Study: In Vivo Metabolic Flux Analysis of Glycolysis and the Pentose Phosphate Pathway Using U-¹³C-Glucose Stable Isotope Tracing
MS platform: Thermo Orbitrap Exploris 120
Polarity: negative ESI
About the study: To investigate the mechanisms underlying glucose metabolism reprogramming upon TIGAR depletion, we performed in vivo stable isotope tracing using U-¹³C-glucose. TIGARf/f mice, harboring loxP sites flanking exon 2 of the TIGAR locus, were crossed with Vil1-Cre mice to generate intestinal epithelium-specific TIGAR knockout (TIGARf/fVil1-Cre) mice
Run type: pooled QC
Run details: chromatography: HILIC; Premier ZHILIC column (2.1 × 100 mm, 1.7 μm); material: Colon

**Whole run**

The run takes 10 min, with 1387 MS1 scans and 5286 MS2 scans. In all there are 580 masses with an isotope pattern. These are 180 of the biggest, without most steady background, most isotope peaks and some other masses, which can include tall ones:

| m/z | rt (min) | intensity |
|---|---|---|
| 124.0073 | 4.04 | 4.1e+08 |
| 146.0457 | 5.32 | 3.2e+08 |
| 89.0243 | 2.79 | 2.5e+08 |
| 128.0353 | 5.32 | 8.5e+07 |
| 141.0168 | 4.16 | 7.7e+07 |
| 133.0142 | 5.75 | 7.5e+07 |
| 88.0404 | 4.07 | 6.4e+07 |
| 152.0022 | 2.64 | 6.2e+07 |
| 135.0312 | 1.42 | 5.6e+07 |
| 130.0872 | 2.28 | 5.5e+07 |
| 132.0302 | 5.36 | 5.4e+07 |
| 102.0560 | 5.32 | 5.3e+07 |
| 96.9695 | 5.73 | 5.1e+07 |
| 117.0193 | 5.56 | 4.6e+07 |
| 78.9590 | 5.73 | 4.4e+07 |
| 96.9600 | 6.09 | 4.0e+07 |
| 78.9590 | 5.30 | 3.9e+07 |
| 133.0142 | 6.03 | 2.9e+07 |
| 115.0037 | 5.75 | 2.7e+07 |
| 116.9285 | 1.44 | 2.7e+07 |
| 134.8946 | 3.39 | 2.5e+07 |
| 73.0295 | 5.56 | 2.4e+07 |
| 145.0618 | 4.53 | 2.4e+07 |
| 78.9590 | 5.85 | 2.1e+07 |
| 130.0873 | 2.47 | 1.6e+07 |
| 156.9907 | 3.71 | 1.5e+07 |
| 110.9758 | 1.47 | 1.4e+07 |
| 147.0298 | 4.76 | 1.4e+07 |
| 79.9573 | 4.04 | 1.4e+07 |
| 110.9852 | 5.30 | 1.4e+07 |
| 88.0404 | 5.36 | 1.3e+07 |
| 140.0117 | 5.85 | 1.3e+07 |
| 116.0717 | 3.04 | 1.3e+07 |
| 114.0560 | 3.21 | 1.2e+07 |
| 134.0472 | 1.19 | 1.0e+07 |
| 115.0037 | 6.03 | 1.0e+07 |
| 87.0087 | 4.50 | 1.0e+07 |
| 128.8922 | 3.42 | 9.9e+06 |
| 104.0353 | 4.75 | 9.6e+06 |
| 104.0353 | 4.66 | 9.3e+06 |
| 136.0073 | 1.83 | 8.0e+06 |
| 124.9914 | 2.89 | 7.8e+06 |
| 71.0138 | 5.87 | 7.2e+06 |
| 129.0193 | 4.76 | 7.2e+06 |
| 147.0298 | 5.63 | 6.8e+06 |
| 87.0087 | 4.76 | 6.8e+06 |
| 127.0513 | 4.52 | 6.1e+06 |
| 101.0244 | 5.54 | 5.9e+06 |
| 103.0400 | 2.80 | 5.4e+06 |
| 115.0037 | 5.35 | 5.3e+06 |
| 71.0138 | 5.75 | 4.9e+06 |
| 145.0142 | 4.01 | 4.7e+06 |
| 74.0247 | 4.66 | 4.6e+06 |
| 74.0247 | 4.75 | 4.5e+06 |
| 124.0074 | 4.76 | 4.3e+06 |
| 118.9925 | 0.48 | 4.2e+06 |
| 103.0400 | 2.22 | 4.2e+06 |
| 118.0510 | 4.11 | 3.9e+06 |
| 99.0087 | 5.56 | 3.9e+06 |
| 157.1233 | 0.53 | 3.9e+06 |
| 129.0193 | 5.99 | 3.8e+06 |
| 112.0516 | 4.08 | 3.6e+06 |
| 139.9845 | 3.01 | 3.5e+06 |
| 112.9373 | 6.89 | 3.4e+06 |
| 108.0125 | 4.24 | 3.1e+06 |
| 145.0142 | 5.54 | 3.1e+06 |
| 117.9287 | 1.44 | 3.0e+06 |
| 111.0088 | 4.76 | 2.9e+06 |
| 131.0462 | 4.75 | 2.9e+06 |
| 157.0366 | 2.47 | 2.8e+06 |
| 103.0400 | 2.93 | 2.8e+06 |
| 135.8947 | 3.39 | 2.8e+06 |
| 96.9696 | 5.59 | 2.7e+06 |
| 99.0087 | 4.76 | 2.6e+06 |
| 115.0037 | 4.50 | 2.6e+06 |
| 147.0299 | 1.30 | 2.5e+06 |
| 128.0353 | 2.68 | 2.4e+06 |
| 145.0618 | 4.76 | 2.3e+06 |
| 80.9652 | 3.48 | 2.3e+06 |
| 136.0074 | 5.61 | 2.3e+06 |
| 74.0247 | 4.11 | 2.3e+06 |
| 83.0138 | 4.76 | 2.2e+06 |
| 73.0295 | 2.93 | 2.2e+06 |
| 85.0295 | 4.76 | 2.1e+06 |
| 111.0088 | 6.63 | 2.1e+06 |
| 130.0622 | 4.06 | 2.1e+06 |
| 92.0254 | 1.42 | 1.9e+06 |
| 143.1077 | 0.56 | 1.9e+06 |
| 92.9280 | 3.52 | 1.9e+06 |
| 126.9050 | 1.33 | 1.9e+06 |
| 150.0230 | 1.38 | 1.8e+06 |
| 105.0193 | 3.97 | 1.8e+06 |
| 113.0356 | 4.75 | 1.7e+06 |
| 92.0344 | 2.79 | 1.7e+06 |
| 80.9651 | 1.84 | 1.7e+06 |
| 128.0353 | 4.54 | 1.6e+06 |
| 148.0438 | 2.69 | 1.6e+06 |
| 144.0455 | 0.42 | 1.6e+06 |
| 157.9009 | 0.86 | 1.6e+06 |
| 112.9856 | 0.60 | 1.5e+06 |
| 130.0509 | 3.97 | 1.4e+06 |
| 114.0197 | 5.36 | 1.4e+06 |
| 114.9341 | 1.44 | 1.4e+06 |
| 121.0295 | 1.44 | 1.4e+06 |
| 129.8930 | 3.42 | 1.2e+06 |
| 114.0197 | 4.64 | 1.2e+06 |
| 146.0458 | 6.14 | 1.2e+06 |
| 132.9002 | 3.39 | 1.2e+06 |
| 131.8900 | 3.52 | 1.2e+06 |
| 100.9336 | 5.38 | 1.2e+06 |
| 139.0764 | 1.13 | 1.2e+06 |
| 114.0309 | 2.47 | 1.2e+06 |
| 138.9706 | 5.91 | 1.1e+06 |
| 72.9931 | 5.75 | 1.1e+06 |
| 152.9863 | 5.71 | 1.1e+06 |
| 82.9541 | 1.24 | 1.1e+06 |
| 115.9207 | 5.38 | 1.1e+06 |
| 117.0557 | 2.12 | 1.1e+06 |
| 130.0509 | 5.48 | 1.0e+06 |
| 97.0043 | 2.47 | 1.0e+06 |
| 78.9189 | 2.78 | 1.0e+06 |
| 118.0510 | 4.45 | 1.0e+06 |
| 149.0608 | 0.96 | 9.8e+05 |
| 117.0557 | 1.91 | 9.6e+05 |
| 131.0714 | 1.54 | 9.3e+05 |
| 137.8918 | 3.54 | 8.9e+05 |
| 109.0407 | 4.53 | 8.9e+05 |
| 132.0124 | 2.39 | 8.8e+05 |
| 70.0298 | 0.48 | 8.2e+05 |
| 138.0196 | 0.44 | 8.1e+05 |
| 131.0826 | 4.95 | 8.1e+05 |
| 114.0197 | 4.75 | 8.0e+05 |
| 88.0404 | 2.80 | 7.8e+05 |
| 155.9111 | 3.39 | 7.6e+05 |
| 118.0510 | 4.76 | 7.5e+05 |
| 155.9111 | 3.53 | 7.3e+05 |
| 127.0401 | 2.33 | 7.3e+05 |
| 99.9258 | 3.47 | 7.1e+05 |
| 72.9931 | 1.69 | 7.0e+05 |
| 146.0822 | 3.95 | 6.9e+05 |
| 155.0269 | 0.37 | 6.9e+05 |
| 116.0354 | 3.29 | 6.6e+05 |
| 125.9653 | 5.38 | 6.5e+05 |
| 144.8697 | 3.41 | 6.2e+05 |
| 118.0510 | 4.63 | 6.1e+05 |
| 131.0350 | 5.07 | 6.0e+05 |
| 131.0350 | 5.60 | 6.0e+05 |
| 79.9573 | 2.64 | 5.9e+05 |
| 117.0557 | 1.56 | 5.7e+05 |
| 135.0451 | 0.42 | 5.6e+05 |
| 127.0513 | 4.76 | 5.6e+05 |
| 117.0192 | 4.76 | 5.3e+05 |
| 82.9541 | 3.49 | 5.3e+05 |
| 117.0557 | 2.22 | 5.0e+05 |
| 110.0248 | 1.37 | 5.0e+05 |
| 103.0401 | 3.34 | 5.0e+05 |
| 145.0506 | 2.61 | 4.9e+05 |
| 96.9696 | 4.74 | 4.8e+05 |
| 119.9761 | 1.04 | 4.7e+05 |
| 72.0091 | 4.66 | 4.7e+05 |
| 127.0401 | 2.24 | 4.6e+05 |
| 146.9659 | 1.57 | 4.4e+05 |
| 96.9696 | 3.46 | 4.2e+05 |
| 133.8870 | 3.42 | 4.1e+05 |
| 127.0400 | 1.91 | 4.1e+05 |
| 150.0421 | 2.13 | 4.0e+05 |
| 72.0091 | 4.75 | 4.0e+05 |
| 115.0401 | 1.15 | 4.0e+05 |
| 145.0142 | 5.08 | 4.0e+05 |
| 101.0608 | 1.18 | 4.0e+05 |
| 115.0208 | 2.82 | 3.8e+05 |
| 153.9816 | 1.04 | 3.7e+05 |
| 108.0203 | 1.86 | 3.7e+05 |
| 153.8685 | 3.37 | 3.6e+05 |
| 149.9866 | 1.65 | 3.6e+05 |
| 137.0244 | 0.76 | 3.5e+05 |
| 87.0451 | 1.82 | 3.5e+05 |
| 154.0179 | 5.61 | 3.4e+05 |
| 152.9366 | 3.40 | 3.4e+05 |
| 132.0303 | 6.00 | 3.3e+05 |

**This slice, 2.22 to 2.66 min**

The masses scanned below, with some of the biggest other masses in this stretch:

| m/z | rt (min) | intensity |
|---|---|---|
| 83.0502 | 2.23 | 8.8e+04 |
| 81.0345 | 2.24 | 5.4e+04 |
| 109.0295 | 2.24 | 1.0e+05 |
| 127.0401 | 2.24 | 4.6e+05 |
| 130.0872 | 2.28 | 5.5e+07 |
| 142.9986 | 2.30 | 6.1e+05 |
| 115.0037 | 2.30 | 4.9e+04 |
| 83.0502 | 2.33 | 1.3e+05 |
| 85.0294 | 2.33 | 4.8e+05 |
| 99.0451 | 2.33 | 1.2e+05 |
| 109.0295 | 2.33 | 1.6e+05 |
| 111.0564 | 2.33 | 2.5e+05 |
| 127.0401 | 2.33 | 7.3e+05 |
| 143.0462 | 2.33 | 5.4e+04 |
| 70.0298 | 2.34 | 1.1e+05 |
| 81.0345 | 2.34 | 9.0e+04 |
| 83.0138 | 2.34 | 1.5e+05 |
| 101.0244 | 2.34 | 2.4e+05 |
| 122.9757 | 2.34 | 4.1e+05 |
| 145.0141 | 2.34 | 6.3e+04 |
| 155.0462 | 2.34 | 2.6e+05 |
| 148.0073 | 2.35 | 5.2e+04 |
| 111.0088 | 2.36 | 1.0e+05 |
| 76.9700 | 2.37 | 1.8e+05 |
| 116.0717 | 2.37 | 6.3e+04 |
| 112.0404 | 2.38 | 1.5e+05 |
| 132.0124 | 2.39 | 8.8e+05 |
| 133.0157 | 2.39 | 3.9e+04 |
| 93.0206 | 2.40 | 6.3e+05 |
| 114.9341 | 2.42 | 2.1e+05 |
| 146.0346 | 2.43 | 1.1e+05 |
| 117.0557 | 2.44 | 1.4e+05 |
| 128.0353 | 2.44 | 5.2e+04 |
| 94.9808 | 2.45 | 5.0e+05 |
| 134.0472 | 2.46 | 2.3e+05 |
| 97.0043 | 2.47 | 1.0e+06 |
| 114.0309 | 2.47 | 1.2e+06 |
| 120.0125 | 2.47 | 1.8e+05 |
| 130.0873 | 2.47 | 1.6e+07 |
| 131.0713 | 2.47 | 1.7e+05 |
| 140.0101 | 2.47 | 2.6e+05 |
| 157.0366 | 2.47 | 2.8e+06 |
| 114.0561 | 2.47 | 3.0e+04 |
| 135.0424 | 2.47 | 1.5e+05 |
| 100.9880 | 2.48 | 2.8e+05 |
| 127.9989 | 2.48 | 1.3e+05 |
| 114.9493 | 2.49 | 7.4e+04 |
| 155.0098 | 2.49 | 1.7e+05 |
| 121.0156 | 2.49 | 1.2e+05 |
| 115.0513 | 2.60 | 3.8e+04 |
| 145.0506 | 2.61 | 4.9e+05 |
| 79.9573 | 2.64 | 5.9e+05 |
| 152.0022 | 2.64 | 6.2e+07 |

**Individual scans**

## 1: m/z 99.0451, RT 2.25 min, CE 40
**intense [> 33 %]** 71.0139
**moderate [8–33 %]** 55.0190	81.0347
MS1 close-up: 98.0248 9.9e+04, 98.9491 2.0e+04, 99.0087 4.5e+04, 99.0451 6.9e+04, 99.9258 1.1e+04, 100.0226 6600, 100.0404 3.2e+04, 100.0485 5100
Likely formula C5H8O2 ([M-H]-, ion C5H7O2-).
Peak assignments: 55.0190: C3H3O- loss of C2H4O; 71.0139: C3H3O2- loss of C2H4; 81.0347: C5H5O- loss of H2O
Structure candidates for C5H8O2 [M-H]-, most likely first: Gamma-Valerolactone, CC1CCC(=O)O1 25%; 2(3H)-Furanone, dihydro-3-methyl-, (R)-, CC1CCOC1=O 4%; other 71%

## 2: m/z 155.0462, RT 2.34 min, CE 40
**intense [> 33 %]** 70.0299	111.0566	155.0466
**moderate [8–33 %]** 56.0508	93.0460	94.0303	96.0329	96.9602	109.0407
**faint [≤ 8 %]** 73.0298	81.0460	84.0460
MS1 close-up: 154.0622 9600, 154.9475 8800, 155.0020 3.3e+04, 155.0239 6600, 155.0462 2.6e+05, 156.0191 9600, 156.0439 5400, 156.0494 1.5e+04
Composition C6H7N2O3-; not identified further.
Peak assignments: 56.0508: C3H6N- loss of C3HNO3; 70.0299: C3H4NO- loss of C3H3NO2; 73.0298: C3H5O2- loss of C3H2N2O; 81.0460: C4H5N2- loss of C2H2O3; 84.0460: C4H6NO- loss of C2HNO2; 93.0460: C5H5N2- loss of CH2O3; 94.0303: C5H4NO- loss of CH3NO2; 96.0329: C4H4N2O-•; 109.0407: C5H5N2O- loss of CH2O2; 111.0566: C5H7N2O- loss of CO2; 155.0466: C6H7N2O3- precursor

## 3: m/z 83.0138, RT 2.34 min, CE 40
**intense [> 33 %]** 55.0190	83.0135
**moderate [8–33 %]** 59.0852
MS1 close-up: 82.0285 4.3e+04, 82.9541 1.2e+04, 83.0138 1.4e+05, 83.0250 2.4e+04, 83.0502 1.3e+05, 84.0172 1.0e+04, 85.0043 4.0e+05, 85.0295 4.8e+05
Composition C4H3O2-; not identified further. Possibly formed in the source.
Peak assignments: 55.0190: C3H3O- loss of CO; 83.0135: C4H3O2- precursor

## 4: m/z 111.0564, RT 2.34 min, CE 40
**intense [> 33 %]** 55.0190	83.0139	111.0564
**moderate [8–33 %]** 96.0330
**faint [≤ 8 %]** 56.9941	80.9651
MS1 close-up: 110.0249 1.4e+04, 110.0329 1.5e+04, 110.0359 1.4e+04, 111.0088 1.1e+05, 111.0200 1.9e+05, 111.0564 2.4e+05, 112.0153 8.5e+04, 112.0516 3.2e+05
Elutes with scan 2, which has this ion among its fragments, so it may be a piece broken off in the ion source. From this scan alone: Best ion formula, uncertain: C5H7N2O-. Possibly formed in the source. The spectrum may be mixed.

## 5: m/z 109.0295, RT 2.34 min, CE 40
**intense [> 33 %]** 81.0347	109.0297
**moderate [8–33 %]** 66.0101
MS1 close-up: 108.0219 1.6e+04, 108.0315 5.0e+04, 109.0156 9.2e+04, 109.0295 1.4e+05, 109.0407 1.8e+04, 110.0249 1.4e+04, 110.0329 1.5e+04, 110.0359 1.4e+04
Likely formula C6H6O2 ([M-H]-, ion C6H5O2-).
Peak assignments: 66.0101: C4H2O-•; 81.0347: C5H5O- loss of CO; 109.0297: C6H5O2- precursor
Structure candidates for C6H6O2 [M-H]-, most likely first: Hydroquinone, Oc1ccc(O)cc1 6%; 4-methylcyclopent-3-ene-1,2-dione, CC1=CC(=O)C(=O)C1 4%; 2-hydroxy-3-methylcyclopenta-2,4-dien-1-one, CC1=C(O)C(=O)C=C1 4%; 4-methyl-2-methylidenefuran-3-one, C=C1OC=C(C)C1=O 3%; other 83%

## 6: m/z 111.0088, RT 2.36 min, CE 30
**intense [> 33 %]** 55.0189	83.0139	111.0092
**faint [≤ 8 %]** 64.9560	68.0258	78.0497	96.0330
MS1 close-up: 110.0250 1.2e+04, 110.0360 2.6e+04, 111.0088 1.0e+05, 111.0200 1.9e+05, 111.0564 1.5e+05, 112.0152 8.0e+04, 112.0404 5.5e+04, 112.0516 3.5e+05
Likely formula C5H4O3 ([M-H]-, ion C5H3O3-).
Peak assignments: 55.0189: C3H3O- loss of C2O2; 83.0139: C4H3O2- loss of CO; 111.0092: C5H3O3- precursor
Structure candidates for C5H4O3 [M-H]-, most likely first: 3-hydroxy-2H-pyran-2-one, O=c1occcc1O 13%; 2-hydroxyfuran-3-carbaldehyde, O=Cc1ccoc1O 6%; 5-hydroxyfuran-2-carbaldehyde, O=Cc1ccc(O)o1 6%; 3-hydroxyfuran-2-carbaldehyde, O=Cc1occc1O 4%; 5-hydroxycyclopent-3-ene-1,2-dione, O=C1C=CC(O)C1=O (in silico) 4%; other 67%

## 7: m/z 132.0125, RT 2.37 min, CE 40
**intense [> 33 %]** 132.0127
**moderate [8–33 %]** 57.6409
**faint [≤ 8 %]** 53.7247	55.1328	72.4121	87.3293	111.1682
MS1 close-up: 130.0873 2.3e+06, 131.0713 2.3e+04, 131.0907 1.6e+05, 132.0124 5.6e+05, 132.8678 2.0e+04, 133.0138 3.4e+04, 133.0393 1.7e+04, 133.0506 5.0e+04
Best ion formula, uncertain: C4H6NO2S-. Another ion of the same compound would help confirm this.

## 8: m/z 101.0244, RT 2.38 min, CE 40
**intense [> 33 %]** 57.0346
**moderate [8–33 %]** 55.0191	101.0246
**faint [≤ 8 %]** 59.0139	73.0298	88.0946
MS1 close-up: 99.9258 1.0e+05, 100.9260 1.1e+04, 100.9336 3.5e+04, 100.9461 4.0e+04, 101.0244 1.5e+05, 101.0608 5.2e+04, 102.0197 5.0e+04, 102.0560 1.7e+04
Composition C4H5O3-; not identified further. This scan alone may not settle the call.
Peak assignments: 55.0191: C3H3O- loss of CH2O2; 57.0346: C3H5O- loss of CO2; 59.0139: C2H3O2- loss of C2H2O; 73.0298: C3H5O2- loss of CO; 101.0246: C4H5O3- precursor

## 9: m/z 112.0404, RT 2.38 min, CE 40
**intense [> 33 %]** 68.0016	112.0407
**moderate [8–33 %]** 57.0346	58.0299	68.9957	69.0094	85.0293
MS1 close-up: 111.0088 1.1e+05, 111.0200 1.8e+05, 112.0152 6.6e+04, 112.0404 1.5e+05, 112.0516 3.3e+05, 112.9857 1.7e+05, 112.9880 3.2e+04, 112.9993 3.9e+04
Composition C5H6NO2-; not identified further. Possibly formed in the source. The spectrum may be mixed.

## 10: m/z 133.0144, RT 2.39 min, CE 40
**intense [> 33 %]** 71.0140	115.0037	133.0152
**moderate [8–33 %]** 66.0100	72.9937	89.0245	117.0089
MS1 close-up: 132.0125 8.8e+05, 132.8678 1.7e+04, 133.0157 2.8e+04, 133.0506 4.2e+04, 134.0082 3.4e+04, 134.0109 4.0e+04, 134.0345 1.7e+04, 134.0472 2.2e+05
Composition C4H5O5-; not identified further.
Peak assignments: 71.0140: C3H3O2- loss of CH2O3; 72.9937: C2HO3- loss of C2H4O2; 89.0245: C3H5O3- loss of CO2; 115.0037: C4H3O4- loss of H2O; 133.0152: C4H5O5- precursor

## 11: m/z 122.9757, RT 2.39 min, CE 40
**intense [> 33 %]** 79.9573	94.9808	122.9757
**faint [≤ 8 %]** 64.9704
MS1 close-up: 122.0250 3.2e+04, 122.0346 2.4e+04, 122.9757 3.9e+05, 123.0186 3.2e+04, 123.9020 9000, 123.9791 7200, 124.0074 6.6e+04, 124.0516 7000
Composition C2H3O4S-; not identified further. Class: Organic sulfonic acids and derivatives.
Peak assignments: 64.9704: HO2S- loss of C2H2O2; 94.9808: CH3O3S- loss of CO; 122.9757: C2H3O4S- precursor

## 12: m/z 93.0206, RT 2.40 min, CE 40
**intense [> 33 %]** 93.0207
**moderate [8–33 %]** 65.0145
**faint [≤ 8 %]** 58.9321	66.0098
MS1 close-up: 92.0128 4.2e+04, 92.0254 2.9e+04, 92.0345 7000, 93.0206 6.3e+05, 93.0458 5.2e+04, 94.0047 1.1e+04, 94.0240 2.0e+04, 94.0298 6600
Likely formula C3H2N4 ([M-H]-, ion C3HN4-).

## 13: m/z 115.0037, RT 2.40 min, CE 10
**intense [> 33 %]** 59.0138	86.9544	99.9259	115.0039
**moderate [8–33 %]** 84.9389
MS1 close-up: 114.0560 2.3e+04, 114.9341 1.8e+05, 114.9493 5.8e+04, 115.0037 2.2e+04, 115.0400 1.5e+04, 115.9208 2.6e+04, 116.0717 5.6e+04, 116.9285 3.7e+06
Likely formula C4H4O4 ([M-H]-, ion C4H3O4-). The spectrum may be mixed.

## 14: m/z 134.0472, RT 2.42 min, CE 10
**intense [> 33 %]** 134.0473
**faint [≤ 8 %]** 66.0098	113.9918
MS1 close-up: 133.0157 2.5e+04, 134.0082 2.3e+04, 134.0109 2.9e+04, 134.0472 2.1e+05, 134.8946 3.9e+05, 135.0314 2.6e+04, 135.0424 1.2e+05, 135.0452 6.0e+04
Composition C5H4N5-; not identified further. This scan alone may not settle the call.

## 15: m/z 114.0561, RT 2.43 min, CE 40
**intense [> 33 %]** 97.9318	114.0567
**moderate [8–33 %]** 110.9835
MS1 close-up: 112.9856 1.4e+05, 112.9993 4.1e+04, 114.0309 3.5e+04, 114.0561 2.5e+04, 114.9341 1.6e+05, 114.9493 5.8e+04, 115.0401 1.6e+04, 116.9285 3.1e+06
Best ion formula, uncertain: C5H8NO2-. Possibly formed in the source. The spectrum may be mixed.

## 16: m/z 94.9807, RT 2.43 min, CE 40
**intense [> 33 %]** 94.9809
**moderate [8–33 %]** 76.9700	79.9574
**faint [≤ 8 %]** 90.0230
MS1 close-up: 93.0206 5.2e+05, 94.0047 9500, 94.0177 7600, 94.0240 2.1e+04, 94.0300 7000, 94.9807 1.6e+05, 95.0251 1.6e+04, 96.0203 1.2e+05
Likely formula CH4O3S ([M-H]-, ion CH3O3S-).
Peak assignments: 76.9700: CHO2S- loss of H2O; 94.9809: CH3O3S- precursor
Structure candidates for CH4O3S [M-H]-, most likely first: Methanesulfonic acid, CS(=O)(=O)O 16%; C=S(=O)(O)O 9%; other 75%

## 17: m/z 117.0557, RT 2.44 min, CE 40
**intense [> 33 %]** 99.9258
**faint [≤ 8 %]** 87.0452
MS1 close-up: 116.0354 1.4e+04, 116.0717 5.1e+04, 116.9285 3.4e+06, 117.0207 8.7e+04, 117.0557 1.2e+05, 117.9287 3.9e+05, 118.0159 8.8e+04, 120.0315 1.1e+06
Composition C5H9O3-; not identified further. The spectrum may be mixed.

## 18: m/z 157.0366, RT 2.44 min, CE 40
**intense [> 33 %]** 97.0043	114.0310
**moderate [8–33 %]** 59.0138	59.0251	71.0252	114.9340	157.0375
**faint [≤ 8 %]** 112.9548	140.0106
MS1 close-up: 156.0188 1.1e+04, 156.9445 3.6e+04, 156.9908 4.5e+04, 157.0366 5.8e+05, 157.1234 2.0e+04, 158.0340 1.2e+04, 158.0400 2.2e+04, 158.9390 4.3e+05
[M-H]- of Allantoin (C4H6N4O3); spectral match. N=C(O)NC1N=C(O)N=C1O Could also be allantonin (NC(=O)Nc1[nH]c(=O)[nH]c1O). (Organoheterocyclic compounds > Azoles).
Peak assignments: 71.0252: C2H3N2O- loss of C2H2N2O2; 97.0043: C3HN2O2- loss of CH4N2O; 114.0310: C3H4N3O2- loss of HNCO; 140.0106: C4H2N3O3- loss of NH3; 157.0375: C4H5N4O3- precursor

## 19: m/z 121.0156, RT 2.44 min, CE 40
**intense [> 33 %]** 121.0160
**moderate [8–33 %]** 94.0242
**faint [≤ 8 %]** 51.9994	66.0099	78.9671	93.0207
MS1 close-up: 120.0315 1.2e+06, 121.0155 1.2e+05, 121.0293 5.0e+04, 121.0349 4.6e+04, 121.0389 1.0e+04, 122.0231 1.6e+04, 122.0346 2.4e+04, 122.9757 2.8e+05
Best ion formula, uncertain: C4HN4O-. This scan alone may not settle the call. The spectrum may be mixed.

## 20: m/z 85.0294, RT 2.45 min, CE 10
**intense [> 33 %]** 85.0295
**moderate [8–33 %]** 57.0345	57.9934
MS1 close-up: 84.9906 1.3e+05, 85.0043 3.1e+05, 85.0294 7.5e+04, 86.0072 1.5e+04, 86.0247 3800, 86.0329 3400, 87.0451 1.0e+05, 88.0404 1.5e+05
Likely formula C4H6O2 ([M-H]-, ion C4H5O2-). The spectrum may be mixed.

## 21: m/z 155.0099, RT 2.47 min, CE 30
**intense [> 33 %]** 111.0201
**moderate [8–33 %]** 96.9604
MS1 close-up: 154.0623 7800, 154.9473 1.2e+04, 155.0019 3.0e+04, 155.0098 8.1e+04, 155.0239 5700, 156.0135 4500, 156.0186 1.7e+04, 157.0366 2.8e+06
Likely formula C5H4N2O4 ([M-H]-, ion C5H3N2O4-).
Peak assignments: 111.0201: C4H3N2O2- loss of CO2
Structure candidates for C5H4N2O4 [M-H]-, most likely first: Orotic acid, O=C(O)c1cc(O)nc(O)n1 16%; 2,4-dihydroxypyrimidine-5-carboxylic acid, O=C(O)c1c[nH]c(=O)[nH]c1=O 5%; 1H-pyrazole-3,5-dicarboxylic acid, O=C(O)c1cc(C(=O)O)[nH]n1 4%; other 75%

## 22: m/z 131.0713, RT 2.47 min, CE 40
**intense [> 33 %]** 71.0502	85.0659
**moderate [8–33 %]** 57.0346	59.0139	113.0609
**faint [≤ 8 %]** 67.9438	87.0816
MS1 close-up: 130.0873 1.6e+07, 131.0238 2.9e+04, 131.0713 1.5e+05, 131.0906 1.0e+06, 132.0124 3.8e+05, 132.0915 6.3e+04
Composition C6H11O3-; not identified further.
Peak assignments: 57.0346: C3H5O- loss of C3H6O2; 59.0139: C2H3O2- loss of C4H8O; 71.0502: C4H7O- loss of C2H4O2; 85.0659: C5H9O- loss of CH2O2; 87.0816: C5H11O- loss of CO2; 113.0609: C6H9O2- loss of H2O

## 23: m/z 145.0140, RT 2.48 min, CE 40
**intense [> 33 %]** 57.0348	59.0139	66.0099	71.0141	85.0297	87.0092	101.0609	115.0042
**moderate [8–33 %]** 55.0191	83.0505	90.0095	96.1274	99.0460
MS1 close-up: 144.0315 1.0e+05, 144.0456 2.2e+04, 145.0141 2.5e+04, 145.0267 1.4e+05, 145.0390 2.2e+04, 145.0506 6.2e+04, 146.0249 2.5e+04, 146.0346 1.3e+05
Best ion formula, uncertain: C5H5O5-. The spectrum may be mixed.
Peak assignments: 55.0191: C3H3O- loss of C2H2O4; 57.0348: C3H5O- loss of C2O4; 59.0139: C2H3O2- loss of C3H2O3; 71.0141: C3H3O2- loss of C2H2O3; 87.0092: C3H3O3- loss of C2H2O2; 115.0042: C4H3O4- loss of CH2O

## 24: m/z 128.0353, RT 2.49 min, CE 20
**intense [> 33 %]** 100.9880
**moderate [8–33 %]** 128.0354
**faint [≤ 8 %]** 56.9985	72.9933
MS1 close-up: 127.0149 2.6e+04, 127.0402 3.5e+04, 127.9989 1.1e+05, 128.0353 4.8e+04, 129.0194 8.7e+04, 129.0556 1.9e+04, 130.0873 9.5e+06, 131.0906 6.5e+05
Best ion formula, uncertain: C5H6NO3-. Much of the strong signal is not assigned to this ion. The spectrum may be mixed.

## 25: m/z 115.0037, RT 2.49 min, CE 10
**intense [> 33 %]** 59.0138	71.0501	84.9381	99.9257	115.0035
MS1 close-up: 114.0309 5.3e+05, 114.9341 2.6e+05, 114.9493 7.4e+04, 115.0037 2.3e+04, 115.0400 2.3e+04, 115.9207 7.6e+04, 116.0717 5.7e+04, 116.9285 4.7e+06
Likely formula C4H4O4 ([M-H]-, ion C4H3O4-). The spectrum may be mixed.

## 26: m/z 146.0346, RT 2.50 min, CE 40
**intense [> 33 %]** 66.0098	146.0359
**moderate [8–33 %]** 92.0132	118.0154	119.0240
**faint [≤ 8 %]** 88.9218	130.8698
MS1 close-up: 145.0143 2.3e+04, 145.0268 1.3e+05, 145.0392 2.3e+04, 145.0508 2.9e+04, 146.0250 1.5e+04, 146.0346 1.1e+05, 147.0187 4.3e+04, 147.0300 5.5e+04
Best ion formula, uncertain: C7H4N3O-.

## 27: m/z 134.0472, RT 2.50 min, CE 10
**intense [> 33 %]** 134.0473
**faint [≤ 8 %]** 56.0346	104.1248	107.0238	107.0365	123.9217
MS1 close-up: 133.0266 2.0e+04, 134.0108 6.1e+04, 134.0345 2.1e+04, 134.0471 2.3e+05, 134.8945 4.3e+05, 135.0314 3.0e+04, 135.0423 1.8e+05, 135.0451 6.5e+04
Best ion formula, uncertain: C5H4N5-.

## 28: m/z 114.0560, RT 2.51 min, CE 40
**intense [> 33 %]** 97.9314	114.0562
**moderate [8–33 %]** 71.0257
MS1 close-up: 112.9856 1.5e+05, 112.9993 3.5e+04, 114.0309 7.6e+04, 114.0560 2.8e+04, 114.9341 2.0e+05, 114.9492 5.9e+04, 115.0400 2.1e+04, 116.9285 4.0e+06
Best ion formula, uncertain: C5H8NO2-. This scan alone may not settle the call. The spectrum may be mixed.

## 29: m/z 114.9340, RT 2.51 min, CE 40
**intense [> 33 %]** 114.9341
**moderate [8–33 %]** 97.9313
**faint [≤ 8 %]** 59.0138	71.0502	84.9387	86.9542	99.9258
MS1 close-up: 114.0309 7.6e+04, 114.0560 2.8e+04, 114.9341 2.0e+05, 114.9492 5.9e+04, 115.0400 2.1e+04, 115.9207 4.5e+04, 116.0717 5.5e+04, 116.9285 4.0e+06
Unassigned.

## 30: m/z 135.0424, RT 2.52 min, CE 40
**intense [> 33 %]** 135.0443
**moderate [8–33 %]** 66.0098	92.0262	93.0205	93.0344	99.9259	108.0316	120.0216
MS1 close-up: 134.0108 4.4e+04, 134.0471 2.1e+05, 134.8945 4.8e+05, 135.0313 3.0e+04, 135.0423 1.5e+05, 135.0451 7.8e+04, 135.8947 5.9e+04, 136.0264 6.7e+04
Likely formula C4H4N6 ([M-H]-, ion C4H3N6-). The spectrum may be mixed.

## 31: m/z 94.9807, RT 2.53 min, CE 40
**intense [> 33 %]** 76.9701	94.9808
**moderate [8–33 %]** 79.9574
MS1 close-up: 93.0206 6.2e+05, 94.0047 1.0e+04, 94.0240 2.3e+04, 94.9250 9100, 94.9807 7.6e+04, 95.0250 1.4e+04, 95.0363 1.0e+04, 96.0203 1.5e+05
Likely formula CH4O3S ([M-H]-, ion CH3O3S-). This scan alone may not settle the call.
Peak assignments: 76.9701: CHO2S- loss of H2O; 94.9808: CH3O3S- precursor
Structure candidates for CH4O3S [M-H]-, most likely first: Methanesulfonic acid, CS(=O)(=O)O 27%; C=S(=O)(O)O 8%; other 65%

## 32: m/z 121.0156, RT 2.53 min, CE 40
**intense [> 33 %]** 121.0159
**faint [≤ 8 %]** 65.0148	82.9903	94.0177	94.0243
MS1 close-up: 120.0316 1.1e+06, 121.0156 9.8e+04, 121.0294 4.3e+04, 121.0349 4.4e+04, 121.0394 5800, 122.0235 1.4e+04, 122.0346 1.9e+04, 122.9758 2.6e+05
Best ion formula, uncertain: C4HN4O-. This scan alone may not settle the call.

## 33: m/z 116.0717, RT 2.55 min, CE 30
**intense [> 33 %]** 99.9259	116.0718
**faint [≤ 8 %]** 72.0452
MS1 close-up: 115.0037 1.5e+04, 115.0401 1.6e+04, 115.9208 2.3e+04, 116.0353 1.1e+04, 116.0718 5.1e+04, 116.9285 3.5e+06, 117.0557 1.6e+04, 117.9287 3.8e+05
Best ion formula, uncertain: C5H10NO2-.

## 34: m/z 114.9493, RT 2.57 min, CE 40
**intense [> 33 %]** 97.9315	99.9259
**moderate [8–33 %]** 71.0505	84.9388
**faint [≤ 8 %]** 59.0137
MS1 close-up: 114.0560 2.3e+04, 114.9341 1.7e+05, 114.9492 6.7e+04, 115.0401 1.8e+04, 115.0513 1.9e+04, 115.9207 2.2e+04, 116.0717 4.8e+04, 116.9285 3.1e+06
Reads as inorganic or metal-containing ion. The spectrum may be mixed.

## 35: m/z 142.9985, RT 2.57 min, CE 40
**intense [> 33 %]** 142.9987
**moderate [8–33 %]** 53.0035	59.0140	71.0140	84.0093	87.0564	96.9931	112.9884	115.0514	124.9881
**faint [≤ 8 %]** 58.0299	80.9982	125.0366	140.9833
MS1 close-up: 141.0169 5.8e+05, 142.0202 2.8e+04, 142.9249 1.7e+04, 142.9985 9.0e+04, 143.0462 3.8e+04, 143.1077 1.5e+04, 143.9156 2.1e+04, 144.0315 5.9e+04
Best ion formula, uncertain: C5H3O5-. The spectrum may be mixed.

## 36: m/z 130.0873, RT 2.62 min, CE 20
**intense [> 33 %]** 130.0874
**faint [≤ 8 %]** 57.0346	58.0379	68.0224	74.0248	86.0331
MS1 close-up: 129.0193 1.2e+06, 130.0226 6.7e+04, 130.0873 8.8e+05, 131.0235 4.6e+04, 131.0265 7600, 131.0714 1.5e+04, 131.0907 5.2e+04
Composition C6H12NO2-; not identified further.

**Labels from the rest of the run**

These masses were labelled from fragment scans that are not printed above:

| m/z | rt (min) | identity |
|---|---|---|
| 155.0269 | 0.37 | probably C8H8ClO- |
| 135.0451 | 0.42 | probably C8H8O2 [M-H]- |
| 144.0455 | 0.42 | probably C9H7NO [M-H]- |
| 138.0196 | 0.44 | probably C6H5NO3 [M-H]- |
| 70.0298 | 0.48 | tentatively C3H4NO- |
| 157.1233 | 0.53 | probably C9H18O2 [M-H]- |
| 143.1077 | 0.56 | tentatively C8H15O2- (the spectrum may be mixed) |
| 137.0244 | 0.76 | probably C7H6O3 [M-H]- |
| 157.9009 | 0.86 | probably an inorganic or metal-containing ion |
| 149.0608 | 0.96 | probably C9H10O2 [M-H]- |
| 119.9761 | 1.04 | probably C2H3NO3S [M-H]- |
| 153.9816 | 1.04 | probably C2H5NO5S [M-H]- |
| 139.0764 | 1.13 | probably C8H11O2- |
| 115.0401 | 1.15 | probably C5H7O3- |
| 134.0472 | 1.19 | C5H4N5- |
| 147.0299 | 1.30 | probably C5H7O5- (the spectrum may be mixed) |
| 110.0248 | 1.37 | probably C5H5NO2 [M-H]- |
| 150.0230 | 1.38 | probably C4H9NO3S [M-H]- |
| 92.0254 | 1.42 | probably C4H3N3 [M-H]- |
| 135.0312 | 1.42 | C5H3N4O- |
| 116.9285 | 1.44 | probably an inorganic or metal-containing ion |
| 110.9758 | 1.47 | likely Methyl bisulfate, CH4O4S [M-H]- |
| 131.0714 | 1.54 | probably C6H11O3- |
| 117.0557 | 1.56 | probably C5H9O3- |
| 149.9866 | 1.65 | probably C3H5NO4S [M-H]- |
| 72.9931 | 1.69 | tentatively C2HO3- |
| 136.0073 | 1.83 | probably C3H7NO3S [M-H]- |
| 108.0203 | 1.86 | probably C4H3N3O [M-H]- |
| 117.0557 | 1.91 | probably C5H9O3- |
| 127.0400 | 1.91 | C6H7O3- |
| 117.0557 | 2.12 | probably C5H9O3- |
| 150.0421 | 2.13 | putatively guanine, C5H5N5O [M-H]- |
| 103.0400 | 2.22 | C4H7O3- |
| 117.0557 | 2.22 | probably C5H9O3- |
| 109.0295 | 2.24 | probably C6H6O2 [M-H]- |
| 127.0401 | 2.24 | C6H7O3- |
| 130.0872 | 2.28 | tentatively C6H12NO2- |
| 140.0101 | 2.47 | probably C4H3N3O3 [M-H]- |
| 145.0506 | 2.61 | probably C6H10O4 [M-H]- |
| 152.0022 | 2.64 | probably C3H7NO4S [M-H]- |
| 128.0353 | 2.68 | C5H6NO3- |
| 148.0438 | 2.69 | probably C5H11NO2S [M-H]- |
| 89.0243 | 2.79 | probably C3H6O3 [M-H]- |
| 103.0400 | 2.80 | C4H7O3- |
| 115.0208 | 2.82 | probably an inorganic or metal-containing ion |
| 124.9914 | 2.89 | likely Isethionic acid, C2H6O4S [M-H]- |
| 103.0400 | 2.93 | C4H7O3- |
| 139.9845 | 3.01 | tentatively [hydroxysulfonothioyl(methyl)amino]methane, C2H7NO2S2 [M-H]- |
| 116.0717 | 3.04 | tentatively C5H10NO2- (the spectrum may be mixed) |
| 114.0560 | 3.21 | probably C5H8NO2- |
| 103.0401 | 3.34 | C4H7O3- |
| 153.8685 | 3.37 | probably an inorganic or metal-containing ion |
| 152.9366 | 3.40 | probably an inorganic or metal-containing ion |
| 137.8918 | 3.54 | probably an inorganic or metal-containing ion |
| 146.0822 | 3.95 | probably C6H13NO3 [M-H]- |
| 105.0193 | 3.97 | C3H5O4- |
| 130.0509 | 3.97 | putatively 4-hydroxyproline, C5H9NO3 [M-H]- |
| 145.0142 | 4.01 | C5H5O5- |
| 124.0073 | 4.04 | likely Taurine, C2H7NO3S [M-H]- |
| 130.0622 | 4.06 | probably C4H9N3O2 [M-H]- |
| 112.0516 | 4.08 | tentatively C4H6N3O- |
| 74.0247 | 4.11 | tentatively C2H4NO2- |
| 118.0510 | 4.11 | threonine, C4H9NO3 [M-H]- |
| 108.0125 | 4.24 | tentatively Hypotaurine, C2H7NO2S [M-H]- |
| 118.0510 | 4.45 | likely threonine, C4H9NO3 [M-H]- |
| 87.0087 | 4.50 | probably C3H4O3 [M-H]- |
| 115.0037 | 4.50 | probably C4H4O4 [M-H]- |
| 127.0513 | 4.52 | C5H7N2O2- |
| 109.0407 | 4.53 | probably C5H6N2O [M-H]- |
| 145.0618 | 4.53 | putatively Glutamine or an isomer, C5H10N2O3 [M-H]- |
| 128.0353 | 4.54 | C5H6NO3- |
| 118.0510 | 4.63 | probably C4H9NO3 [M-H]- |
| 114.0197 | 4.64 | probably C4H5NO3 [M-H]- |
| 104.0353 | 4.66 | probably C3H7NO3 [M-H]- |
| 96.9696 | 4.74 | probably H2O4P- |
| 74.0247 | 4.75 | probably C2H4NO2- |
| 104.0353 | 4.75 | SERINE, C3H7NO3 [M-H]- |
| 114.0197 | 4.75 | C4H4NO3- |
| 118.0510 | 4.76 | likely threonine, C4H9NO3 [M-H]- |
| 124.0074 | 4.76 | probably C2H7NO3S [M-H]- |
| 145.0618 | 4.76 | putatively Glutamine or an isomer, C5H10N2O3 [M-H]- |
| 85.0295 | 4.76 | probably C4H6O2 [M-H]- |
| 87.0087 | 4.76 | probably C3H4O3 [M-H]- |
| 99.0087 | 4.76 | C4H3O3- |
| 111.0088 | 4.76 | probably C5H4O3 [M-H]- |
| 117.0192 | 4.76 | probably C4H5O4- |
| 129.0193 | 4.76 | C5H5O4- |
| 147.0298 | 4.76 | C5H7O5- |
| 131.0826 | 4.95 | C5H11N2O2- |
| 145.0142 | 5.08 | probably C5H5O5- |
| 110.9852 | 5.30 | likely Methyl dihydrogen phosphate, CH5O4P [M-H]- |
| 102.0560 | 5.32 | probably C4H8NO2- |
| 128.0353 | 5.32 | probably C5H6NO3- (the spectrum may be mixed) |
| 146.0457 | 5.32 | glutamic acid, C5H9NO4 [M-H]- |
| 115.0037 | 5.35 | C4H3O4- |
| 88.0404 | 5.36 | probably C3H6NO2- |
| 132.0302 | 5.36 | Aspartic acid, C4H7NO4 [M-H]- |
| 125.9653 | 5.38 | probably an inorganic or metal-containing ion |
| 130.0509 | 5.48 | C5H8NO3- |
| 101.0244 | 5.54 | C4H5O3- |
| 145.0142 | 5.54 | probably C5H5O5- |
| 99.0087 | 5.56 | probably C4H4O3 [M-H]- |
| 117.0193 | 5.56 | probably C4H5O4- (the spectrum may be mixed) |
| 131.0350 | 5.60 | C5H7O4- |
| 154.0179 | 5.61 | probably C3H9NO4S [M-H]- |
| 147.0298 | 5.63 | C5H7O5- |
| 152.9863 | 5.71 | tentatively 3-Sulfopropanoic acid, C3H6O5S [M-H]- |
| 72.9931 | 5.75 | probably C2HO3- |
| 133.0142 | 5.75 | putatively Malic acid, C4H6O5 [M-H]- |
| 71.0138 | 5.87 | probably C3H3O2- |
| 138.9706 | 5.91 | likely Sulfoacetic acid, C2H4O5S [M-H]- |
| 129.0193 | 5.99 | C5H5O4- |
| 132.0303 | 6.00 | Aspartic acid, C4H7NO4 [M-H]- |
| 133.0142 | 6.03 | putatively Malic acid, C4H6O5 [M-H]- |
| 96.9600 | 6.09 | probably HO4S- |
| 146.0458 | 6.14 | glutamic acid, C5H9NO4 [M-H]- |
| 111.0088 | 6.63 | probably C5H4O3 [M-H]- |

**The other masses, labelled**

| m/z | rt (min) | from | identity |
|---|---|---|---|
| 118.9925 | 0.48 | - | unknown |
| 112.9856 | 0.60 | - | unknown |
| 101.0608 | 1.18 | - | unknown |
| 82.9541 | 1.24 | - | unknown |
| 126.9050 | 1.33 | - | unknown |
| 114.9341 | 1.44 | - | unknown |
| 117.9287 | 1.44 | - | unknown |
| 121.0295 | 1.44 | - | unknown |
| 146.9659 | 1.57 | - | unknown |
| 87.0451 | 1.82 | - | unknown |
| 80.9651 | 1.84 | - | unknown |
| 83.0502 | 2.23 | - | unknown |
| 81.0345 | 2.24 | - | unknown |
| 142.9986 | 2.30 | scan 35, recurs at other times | tentatively C5H3O5- (the spectrum may be mixed) (perhaps background, or a peak's tail) |
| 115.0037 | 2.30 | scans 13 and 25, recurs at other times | probably C4H4O4 [M-H]- (the spectrum may be mixed) (perhaps background, or a peak's tail) |
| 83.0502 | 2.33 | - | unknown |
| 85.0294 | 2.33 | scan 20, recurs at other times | probably C4H6O2 [M-H]- (the spectrum may be mixed) (perhaps background, or a peak's tail) |
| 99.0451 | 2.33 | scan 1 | probably C5H8O2 [M-H]- |
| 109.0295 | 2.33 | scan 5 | probably C6H6O2 [M-H]- |
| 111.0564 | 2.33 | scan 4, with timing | C5H7N2O-, probably an in-source fragment of the molecule that gives 155.0462 (C6H7N2O3-) |
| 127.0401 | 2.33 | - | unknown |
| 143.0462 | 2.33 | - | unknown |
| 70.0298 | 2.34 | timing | probably an in-source fragment of the molecule that gives 155.0462 (C6H7N2O3-) |
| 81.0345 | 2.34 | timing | probably [M-H-H2O]- of the molecule that gives 99.0451 (C5H8O2) |
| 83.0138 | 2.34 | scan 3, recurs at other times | probably C4H3O2- (perhaps background, or a peak's tail) |
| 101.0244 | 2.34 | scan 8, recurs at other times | probably C4H5O3- (perhaps background, or a peak's tail) |
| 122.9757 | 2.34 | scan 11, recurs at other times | C2H3O4S- (perhaps background, or a peak's tail) |
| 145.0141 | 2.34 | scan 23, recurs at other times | tentatively C5H5O5- (the spectrum may be mixed) (perhaps background, or a peak's tail) |
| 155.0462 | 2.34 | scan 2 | C6H7N2O3- |
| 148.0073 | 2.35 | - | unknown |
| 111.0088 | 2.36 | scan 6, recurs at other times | probably C5H4O3 [M-H]- (perhaps background, or a peak's tail) |
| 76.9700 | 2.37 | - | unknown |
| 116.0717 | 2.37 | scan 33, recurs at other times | tentatively C5H10NO2- (perhaps background, or a peak's tail) |
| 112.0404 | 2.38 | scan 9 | probably C5H6NO2- (the spectrum may be mixed) |
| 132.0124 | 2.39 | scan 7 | tentatively C4H6NO2S- |
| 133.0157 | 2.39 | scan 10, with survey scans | probably an isotope peak of 132.0124, and not the ion that its scan alone suggests |
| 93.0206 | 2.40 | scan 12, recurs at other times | probably C3H2N4 [M-H]- (perhaps background, or a peak's tail) |
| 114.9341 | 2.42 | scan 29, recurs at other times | unknown (perhaps background, or a peak's tail) |
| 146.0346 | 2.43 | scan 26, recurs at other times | tentatively C7H4N3O- (perhaps background, or a peak's tail) |
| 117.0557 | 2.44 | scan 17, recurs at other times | probably C5H9O3- (the spectrum may be mixed) (perhaps background, or a peak's tail) |
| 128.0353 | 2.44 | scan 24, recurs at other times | tentatively C5H6NO3- (the spectrum may be mixed) (perhaps background, or a peak's tail) |
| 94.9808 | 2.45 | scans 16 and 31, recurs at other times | probably CH4O3S [M-H]- (perhaps background, or a peak's tail) |
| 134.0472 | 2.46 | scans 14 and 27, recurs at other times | probably C5H4N5- (perhaps background, or a peak's tail) |
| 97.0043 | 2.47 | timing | probably an in-source fragment of the molecule that gives 157.0366 (putatively Allantoin or an isomer) |
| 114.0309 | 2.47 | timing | probably an in-source fragment of the molecule that gives 157.0366 (putatively Allantoin or an isomer) |
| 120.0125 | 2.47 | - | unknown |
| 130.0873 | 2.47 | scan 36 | probably C6H12NO2- |
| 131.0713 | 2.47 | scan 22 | C6H11O3- |
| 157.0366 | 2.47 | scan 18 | putatively Allantoin or an isomer, C4H6N4O3 [M-H]- |
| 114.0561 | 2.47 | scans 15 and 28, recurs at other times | tentatively C5H8NO2- (the spectrum may be mixed) (perhaps background, or a peak's tail) |
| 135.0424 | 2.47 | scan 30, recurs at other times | probably C4H4N6 [M-H]- (the spectrum may be mixed) (perhaps background, or a peak's tail) |
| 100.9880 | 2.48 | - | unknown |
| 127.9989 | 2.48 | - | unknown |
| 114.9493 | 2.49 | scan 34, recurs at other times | probably an inorganic or metal-containing ion (perhaps background, or a peak's tail) |
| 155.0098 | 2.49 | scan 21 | probably C5H4N2O4 [M-H]- |
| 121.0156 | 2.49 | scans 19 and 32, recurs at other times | tentatively C4HN4O- (the spectrum may be mixed) (perhaps background, or a peak's tail) |
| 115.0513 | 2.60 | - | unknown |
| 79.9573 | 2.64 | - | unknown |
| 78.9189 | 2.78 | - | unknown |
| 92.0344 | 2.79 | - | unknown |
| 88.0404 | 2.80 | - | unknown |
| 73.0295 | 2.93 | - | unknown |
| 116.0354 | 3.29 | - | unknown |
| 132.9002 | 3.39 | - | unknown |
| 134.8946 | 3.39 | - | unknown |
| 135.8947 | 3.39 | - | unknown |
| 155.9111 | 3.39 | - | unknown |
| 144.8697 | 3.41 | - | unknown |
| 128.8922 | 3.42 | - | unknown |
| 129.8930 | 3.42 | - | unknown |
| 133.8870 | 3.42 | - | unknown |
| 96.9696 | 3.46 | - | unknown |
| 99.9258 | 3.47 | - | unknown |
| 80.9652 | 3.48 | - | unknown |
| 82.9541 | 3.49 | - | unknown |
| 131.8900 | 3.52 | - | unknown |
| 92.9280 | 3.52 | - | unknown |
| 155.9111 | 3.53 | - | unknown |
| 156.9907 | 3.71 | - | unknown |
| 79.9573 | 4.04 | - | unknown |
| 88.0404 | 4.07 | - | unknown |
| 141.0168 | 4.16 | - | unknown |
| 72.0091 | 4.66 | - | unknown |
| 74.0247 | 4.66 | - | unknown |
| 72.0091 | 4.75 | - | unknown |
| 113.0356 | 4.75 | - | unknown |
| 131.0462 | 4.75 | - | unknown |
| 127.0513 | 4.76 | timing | probably [M-H-H2O]- of the molecule that gives 145.0618 (putatively Glutamine or an isomer) |
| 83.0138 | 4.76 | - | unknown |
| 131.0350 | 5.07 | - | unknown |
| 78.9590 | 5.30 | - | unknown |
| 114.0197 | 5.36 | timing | probably [M-H-H2O]- of the molecule that gives 132.0302 (Aspartic acid) |
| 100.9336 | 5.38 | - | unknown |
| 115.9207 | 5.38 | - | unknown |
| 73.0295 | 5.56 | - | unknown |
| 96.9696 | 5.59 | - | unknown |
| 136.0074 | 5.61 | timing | probably [M-H-H2O]- of the molecule that gives 154.0179 (C3H9NO4S) |
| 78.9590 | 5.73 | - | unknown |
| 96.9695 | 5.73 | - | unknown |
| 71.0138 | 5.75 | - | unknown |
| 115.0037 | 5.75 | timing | probably [M-H-H2O]- of the molecule that gives 133.0142 (putatively Malic acid) |
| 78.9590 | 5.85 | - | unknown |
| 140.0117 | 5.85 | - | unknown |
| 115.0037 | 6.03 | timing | probably [M-H-H2O]- of the molecule that gives 133.0142 (putatively Malic acid) |
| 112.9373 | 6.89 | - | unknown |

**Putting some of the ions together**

- At 2.33 min, 2 masses probably come from one molecule, C5H8O2: 99.0451 [M-H]- and 81.0345 [M-H-H2O]-.
- At 2.47 min, 3 masses probably come from one molecule, putatively Allantoin or an isomer (C4H6N4O3): 157.0366 [M-H]-, 97.0043 fragment and 114.0309 fragment.
- At 4.76 min, 2 masses probably come from one molecule, putatively Glutamine or an isomer (C5H10N2O3): 145.0618 [M-H]- and 127.0513 [M-H-H2O]-.
- At 5.36 min, 2 masses probably come from one molecule, Aspartic acid (C4H7NO4): 132.0302 [M-H]- and 114.0197 [M-H-H2O]-.
- At 5.61 min, 2 masses probably come from one molecule, C3H9NO4S: 154.0179 [M-H]- and 136.0074 [M-H-H2O]-.
- At 5.75 min, 2 masses probably come from one molecule, putatively Malic acid (C4H6O5): 133.0142 [M-H]- and 115.0037 [M-H-H2O]-.
- At 6.03 min, 2 masses probably come from one molecule, putatively Malic acid (C4H6O5): 133.0142 [M-H]- and 115.0037 [M-H-H2O]-.